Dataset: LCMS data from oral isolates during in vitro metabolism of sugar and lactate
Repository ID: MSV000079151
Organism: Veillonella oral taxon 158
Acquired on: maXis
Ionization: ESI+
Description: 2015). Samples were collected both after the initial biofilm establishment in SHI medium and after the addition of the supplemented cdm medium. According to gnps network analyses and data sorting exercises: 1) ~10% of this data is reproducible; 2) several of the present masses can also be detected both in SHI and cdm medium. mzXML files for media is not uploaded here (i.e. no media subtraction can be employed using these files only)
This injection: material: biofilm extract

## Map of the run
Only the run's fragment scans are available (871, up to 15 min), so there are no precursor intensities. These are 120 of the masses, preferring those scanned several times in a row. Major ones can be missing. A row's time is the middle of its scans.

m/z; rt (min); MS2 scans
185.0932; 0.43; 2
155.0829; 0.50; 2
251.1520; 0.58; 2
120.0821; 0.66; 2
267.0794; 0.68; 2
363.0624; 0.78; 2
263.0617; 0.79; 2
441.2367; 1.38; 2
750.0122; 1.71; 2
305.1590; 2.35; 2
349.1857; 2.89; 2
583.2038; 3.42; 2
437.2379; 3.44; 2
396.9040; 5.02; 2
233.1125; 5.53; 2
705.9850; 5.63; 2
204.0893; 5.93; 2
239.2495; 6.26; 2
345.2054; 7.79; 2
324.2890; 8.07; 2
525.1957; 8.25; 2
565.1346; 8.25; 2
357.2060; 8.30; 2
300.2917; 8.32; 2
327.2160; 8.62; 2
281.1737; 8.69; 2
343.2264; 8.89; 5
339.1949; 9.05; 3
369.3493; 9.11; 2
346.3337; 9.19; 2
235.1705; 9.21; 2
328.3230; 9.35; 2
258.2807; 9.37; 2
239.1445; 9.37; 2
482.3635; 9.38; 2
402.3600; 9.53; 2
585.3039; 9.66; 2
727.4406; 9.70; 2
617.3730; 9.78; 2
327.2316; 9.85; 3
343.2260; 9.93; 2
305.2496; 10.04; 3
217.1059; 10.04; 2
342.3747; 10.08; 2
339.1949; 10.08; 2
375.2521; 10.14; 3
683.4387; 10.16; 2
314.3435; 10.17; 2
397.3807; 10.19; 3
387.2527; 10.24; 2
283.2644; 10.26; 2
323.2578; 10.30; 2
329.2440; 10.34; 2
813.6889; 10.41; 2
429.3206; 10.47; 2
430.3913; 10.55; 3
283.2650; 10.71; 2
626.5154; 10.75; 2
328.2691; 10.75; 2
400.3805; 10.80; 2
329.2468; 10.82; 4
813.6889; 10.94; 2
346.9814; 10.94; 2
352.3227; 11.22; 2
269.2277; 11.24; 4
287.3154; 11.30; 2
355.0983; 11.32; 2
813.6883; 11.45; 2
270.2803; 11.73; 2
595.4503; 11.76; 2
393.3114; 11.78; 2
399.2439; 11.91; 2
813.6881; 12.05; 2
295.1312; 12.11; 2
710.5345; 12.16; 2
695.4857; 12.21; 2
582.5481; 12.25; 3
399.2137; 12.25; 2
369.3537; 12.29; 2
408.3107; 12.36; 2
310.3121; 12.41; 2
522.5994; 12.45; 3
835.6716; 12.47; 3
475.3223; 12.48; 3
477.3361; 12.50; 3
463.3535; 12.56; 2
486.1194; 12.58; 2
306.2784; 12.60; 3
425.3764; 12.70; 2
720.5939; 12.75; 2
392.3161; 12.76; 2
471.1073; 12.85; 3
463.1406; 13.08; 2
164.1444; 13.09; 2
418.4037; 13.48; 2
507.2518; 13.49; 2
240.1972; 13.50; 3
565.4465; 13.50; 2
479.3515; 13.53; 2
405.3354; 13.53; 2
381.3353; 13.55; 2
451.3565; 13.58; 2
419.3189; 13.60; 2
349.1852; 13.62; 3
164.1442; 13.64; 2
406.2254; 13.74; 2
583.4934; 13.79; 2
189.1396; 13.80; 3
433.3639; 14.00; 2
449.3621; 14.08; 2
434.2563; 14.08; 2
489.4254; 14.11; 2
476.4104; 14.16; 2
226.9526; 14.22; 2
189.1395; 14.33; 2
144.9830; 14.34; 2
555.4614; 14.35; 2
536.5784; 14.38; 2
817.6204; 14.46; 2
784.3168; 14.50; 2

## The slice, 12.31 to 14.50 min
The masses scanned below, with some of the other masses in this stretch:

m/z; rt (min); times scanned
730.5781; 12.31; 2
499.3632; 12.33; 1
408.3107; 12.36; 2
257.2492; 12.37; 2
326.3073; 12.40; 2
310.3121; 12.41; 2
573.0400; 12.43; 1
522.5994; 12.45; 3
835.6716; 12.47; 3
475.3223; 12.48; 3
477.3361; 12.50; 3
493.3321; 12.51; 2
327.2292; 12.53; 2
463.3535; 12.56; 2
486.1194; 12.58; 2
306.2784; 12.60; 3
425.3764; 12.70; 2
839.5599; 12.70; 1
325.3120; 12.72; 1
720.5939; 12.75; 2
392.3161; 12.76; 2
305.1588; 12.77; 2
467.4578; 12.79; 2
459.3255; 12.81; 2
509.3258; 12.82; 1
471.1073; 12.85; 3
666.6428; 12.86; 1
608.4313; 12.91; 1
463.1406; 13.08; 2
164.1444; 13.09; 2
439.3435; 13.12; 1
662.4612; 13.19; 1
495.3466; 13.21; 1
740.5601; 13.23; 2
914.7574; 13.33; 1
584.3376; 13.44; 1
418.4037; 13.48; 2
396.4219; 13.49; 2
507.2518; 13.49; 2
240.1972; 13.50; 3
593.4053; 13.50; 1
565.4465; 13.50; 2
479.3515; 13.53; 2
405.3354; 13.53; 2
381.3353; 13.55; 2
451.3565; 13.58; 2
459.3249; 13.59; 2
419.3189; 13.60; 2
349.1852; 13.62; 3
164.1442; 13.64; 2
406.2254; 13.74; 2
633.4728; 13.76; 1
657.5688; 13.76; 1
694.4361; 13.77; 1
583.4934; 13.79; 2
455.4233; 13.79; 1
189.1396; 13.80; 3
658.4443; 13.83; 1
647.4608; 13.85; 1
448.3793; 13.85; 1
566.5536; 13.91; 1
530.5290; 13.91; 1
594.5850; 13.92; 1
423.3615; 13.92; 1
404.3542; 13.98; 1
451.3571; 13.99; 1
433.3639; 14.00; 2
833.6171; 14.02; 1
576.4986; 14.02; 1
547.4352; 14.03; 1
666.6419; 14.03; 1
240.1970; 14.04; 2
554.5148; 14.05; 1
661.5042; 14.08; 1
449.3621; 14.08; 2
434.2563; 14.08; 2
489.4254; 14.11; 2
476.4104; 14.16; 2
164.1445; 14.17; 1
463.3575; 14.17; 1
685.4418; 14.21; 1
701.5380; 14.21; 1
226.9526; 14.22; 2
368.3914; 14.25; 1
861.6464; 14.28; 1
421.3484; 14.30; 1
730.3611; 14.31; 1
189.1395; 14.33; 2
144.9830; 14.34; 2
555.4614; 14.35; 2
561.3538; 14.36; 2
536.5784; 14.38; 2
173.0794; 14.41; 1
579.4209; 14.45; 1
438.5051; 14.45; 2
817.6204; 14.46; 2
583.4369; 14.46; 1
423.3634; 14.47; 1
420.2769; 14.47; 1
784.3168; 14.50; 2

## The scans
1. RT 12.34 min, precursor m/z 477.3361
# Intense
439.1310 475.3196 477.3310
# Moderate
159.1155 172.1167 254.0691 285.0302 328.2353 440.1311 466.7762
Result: Formula: undetermined. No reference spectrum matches.

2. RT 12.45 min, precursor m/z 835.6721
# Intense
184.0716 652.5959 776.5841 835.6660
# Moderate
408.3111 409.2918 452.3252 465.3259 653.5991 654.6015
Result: Tentative composition C49H92N2O6P+. A better scan would help confirm this.

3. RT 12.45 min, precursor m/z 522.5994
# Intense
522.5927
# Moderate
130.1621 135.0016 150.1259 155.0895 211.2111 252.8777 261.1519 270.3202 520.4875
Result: Tentative composition C36H76N+.

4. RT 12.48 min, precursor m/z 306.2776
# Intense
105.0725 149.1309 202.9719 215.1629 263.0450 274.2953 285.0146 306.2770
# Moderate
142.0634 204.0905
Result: Tentative composition C18H37NNaO+. This ion alone may not settle the call.

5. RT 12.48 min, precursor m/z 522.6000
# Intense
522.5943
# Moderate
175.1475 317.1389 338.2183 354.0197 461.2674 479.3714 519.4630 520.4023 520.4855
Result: Tentative composition C36H76N+. A better scan would help confirm this.

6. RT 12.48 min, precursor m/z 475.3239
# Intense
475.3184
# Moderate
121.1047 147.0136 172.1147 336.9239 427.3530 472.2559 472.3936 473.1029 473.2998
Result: Formula: undetermined. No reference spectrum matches.

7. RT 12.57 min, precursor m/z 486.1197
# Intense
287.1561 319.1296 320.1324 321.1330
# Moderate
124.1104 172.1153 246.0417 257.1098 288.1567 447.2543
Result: Tentative formulas, best first: C19H24N3O10S+, score 0.09. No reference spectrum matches.

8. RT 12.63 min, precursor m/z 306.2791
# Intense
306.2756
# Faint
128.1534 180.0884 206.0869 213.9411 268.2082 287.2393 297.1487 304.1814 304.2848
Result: Tentative composition C18H37NNaO+. This ion alone may not settle the call.

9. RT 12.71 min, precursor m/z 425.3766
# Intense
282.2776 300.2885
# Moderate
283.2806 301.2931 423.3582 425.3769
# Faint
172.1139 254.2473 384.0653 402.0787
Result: Likely formula C25H48N2O3 ([M+H]+, ion C25H49N2O3+). Estimated probability 0.75.
Annotated peaks:
- 254.2473: C16H32NO+
- 282.2776: C18H36NO+
- 300.2885: C18H38NO2+
- 425.3769: precursor

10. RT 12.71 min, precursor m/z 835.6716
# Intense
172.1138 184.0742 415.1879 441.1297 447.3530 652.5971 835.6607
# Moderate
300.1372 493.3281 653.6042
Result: Tentatively the lipid SM 44:4;O3 (C49H93N2O7P, [M+H-H2O]+). Estimated probability 0.58.

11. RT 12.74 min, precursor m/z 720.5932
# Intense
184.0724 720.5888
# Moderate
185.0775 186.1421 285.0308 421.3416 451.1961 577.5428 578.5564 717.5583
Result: Level 3: PC O-32:0 | C40H82NO7P | [M+H]+.
Annotated peaks:
- 184.0724: C5H15NO4P+
- 421.3416: C23H50O4P+
- 720.5888: precursor

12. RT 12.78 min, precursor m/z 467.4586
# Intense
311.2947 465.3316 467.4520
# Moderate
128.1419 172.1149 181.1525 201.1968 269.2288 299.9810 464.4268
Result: Small ions: 128.1419 C8H18N+. Formula: undetermined. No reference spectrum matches.

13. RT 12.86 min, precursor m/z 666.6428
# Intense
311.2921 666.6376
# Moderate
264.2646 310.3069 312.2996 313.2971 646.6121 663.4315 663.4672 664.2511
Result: Tentative composition C42H84NO4+.

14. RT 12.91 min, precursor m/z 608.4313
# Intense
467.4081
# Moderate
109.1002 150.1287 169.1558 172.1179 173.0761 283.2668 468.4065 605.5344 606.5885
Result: Lipid: PE 26:0 (C31H62NO8P, [M+H]+). Sum composition; the individual chains are not resolved.
Annotated peaks:
- 109.1002: C8H13+
- 150.1287: C10H16N+
- 467.4081: C29H55O4+
- 468.4065: C28H54NO4+

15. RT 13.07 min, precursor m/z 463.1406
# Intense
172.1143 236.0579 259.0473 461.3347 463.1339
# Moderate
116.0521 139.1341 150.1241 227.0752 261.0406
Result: Formula: undetermined. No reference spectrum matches.

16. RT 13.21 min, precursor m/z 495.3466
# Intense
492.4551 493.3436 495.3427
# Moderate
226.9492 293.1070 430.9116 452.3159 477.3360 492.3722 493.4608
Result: Losses from the precursor: H2O to 477.3360. Formula: undetermined. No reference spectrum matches.

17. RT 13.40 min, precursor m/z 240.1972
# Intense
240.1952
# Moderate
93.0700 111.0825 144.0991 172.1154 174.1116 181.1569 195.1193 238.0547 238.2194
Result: Tentative composition C14H26NO2+. A better scan would help confirm this.

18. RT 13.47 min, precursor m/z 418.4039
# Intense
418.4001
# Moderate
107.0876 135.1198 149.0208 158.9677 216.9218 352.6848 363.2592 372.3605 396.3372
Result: Tentative composition C26H53NNaO+. This ion alone may not settle the call.

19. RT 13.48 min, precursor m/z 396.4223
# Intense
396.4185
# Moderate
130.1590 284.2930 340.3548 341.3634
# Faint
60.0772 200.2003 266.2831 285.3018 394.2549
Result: Tentative composition C26H54NO+. Estimated probability 0.83.
Structure candidates for C26H53NO [M+H]+, most likely first:
- N,N-dibutyloctadecanamide, CCCCCCCCCCCCCCCCCC(=O)N(CCCC)CCCC: 0.19
- 16-methyl-N-octylheptadecanamide, CCCCCCCCNC(=O)CCCCCCCCCCCCCCC(C)C: 0.08
- N-octyloctadecanamide, CCCCCCCCCCCCCCCCCC(=O)NCCCCCCCC: 0.06
- N-(2-methylpropyl)docosanamide, CCCCCCCCCCCCCCCCCCCCCC(=O)NCC(C)C: 0.04
- none of these: 0.63
Annotated peaks:
- 130.1590: C8H20N+
- 200.2003: C12H26NO+
- 266.2831: C18H36N+
- 284.2930: C18H38NO+
- 340.3548: C22H46NO+ (loss of C4H8)
- 396.4185: precursor

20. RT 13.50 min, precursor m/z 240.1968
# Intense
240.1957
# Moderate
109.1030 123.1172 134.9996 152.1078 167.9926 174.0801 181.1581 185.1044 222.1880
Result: Tentative composition C14H26NO2+.

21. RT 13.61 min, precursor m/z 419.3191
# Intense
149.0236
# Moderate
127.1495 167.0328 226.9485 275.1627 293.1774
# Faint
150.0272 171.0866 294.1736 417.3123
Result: Likely formula C26H42O4 ([M+H]+, ion C26H43O4+). Estimated probability 0.80.
Structure candidates for C26H42O4 [M+H]+, most likely first:
- Diisononyl phthalate, CC(C)CCCCCCOC(=O)c1ccccc1C(=O)OCCCCCCC(C)C: 0.05
- Octyl decyl phthalate, CCCCCCCCCCOC(=O)c1ccccc1C(=O)OCCCCCCCC: 0.04
- bis(2-ethylheptyl) benzene-1,2-dicarboxylate, CCCCCC(CC)COC(=O)c1ccccc1C(=O)OCC(CC)CCCCC: 0.03
- none of these: 0.88
Annotated peaks:
- 127.1495: C9H19+
- 149.0236: C8H5O3+
- 167.0328: C8H7O4+
- 275.1627: C17H23O3+
- 293.1774: C17H25O4+

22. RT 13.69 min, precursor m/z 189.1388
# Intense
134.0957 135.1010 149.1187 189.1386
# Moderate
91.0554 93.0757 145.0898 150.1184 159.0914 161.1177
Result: The ion is C12H17N2+. A better scan would help confirm this. Estimated probability 0.97.
Annotated peaks:
- 91.0554: C7H7+ (loss of C5H10N2)
- 134.0957: C9H12N+ (loss of C3H5N)
- 159.0914: C10H11N2+ (loss of C2H6)
- 189.1386: precursor

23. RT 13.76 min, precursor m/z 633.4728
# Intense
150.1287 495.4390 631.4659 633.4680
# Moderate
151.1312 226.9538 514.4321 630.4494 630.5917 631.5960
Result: Small ions: 150.1287 C10H16N+. Formula: undetermined. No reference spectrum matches.

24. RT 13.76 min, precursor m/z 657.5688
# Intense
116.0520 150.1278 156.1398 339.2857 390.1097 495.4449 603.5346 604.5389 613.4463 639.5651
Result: Tentative composition C39H77O7+. A better scan would help confirm this. Some main peaks are unassigned, so the spectrum may be mixed.

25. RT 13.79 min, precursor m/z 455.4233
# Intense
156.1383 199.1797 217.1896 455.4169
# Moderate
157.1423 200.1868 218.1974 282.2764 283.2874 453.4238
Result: Tentative formulas, best first: C27H55N2O3+, score 0.32. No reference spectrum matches.

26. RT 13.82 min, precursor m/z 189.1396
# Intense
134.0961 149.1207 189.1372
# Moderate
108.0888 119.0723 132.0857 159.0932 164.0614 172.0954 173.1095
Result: Likely formula C12H16N2 ([M+H]+, ion C12H17N2+). Estimated probability 0.84.
Annotated peaks:
- 134.0961: C9H12N+ (loss of C3H5N)
- 159.0932: C10H11N2+ (loss of C2H6)

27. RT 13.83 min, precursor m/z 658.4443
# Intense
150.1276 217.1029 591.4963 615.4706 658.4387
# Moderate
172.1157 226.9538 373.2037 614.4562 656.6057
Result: Tentative composition C33H66NNaO8P+. This ion alone may not settle the call.

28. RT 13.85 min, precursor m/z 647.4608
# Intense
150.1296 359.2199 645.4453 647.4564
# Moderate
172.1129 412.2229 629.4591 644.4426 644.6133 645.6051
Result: Formula: undetermined. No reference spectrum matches.

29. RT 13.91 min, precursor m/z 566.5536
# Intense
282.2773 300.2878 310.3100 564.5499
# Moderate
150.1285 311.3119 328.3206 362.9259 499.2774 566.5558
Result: Tentative composition C36H72NO3+. Estimated probability 0.63.
Annotated peaks:
- 150.1285: C10H16N+
- 282.2773: C18H36NO+
- 300.2878: C18H38NO2+
- 310.3100: C20H40NO+
- 328.3206: C20H42NO2+
- 566.5558: precursor

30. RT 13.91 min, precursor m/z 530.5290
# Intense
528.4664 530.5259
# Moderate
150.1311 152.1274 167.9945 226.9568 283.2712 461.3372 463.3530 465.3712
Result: Tentative composition C34H69NNaO+. This ion alone may not settle the call.

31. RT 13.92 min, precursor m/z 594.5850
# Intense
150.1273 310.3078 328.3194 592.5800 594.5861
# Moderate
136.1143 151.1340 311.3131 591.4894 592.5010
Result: Tentative composition C38H76NO3+. Estimated probability 0.59.
Structure candidates for C38H75NO3 [M+H]+, most likely first:
- 2-(octadecanoylamino)ethyl octadecanoate, CCCCCCCCCCCCCCCCCC(=O)NCCOC(=O)CCCCCCCCCCCCCCCCC: 0.19
- none of these: 0.81
Annotated peaks:
- 150.1273: C10H16N+
- 310.3078: C20H40NO+
- 328.3194: C20H42NO2+
- 594.5861: precursor

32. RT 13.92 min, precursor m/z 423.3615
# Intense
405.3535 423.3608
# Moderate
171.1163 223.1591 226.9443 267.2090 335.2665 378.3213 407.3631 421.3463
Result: Tentative formulas, best first: C30H47O+, score 0.67. If C30H47O+: fragment formulas: 405.3535 C30H45+, 267.2090 C20H27+, 171.1163 C13H15+. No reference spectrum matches.

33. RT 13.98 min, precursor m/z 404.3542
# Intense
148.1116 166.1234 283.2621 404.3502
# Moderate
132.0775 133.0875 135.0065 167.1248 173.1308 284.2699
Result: Tentative composition C26H46NO2+. Estimated probability 0.63.
Structure candidates for C26H45NO2 [M+H]+, most likely first:
- CCCCCCCCCCCCCCCC(=O)OCCc1ccc(N(C)C)cc1 (in silico): 0.05
- CCCCCCCCCCCCCCCC(=O)OCCN(C)Cc1ccccc1 (in silico): 0.03
- none of these: 0.92
Annotated peaks:
- 148.1116: C10H14N+
- 166.1234: C10H16NO+
- 173.1308: C13H17+
- 283.2621: C18H35O2+
- 404.3502: precursor

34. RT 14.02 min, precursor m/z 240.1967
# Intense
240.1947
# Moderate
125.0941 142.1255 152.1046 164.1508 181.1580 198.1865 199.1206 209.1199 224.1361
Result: Tentative composition C14H26NO2+. A better scan would help confirm this.

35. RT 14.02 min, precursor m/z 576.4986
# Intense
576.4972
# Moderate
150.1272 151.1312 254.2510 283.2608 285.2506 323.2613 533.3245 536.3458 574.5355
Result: Tentative composition C34H67NNaO4+. This ion alone may not settle the call.

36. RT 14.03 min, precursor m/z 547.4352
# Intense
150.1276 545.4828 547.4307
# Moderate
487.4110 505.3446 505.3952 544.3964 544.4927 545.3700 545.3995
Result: Losses from the precursor: C2H4O2 to 487.4110. Formula: undetermined. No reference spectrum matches.

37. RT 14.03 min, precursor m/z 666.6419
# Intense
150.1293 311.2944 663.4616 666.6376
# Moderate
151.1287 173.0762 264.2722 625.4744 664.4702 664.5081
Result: Tentative composition C42H84NO4+.

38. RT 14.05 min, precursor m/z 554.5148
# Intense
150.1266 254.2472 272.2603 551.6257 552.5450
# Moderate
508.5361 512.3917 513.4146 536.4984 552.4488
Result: Tentatively the lipid Cer 34:1;O3 (C34H67NO4, [M+H]+).

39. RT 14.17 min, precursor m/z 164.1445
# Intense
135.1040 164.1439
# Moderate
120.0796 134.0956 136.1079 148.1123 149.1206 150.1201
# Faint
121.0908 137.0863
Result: Likely formula C11H17N ([M+H]+, ion C11H18N+). A better scan would help confirm this. Estimated probability 0.91.
Annotated peaks:
- 120.0796: C8H10N+ (loss of C3H8)
- 134.0956: C9H12N+ (loss of C2H6)
- 148.1123: C10H14N+ (loss of CH4)
- 164.1439: precursor

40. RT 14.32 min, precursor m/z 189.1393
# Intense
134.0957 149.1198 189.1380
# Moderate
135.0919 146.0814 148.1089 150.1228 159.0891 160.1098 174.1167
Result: The ion is C12H17N2+. Estimated probability 0.99.
Annotated peaks:
- 134.0957: C9H12N+ (loss of C3H5N)
- 135.0919: C8H11N2+ (loss of C4H6)
- 160.1098: C11H14N+ (loss of CH3N)
- 189.1380: precursor

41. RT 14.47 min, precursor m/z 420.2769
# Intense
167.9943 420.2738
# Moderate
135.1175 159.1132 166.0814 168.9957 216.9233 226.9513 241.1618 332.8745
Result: Small ions: 135.1175 C10H15+. Formula: undetermined. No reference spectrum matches.

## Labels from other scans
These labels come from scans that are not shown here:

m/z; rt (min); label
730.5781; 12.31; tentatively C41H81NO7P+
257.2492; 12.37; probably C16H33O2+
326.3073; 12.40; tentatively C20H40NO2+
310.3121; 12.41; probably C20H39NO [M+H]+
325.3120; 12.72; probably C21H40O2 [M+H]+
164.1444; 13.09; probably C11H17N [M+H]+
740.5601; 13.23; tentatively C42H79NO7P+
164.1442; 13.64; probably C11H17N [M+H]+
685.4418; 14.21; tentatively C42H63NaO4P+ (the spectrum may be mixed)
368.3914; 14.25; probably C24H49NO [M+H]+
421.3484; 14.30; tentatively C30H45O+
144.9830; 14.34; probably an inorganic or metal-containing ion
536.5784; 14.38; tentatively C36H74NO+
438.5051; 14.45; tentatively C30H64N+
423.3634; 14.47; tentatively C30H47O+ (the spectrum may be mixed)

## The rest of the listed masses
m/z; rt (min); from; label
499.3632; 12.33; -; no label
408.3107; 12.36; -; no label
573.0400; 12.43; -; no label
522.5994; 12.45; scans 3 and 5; tentatively C36H76N+
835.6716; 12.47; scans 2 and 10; tentatively SM 44:4;O3, C49H93N2O7P [M+H-H2O]+
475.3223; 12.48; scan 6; no label
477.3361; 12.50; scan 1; no label
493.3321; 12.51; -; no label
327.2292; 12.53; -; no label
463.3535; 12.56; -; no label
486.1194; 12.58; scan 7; no label
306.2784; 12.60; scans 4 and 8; tentatively C18H37NNaO+
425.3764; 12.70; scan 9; probably C25H48N2O3 [M+H]+
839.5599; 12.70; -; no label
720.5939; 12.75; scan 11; PC O-32:0, C40H82NO7P [M+H]+
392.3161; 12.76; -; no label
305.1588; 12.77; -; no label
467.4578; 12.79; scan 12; no label
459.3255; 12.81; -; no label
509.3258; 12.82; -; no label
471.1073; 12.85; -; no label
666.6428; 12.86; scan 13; tentatively C42H84NO4+
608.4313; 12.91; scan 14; PE 26:0, C31H62NO8P [M+H]+
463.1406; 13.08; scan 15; no label
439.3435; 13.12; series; likely an ethoxylated polymer, one of a series 44.026 Da apart in neutral mass
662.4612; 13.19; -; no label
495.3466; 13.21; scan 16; no label
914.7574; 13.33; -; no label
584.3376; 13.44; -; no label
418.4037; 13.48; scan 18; tentatively C26H53NNaO+
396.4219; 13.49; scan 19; tentatively C26H54NO+
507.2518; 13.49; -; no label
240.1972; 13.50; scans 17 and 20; tentatively C14H26NO2+
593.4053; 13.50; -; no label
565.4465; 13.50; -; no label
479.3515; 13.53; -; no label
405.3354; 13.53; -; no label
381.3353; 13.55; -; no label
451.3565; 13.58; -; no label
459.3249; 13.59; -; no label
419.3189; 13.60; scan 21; probably C26H42O4 [M+H]+
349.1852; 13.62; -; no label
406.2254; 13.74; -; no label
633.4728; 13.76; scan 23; no label
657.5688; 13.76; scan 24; tentatively C39H77O7+ (the spectrum may be mixed)
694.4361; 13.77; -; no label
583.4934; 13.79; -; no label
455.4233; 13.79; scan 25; no label
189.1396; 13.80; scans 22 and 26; probably C12H16N2 [M+H]+
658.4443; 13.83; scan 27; tentatively C33H66NNaO8P+
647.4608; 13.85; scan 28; no label
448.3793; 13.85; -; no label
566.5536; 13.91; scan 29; tentatively C36H72NO3+
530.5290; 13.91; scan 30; tentatively C34H69NNaO+
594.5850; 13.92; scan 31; tentatively C38H76NO3+
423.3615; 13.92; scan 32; no label
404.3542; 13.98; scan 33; tentatively C26H46NO2+
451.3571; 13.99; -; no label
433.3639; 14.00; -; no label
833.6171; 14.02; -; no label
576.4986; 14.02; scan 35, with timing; probably [M+Na]+ of the molecule that gives 554.5148 (tentatively Cer 34:1;O3)
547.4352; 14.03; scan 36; no label
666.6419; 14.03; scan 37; tentatively C42H84NO4+
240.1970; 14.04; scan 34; tentatively C14H26NO2+
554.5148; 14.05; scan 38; tentatively Cer 34:1;O3, C34H67NO4 [M+H]+
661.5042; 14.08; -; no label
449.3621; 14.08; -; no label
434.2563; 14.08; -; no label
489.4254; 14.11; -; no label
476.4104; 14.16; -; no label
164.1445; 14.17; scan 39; probably C11H17N [M+H]+
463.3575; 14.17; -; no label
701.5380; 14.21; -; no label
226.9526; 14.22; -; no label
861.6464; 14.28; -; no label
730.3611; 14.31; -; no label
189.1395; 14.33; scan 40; C12H17N2+
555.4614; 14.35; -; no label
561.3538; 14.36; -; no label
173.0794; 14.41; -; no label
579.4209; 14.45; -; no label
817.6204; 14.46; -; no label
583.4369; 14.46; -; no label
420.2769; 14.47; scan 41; no label
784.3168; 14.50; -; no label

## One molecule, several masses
- At 14.05 min, 2 masses probably come from one molecule, tentatively Cer 34:1;O3 (C34H67NO4): 554.5148 [M+H]+ and 576.4986 [M+Na]+.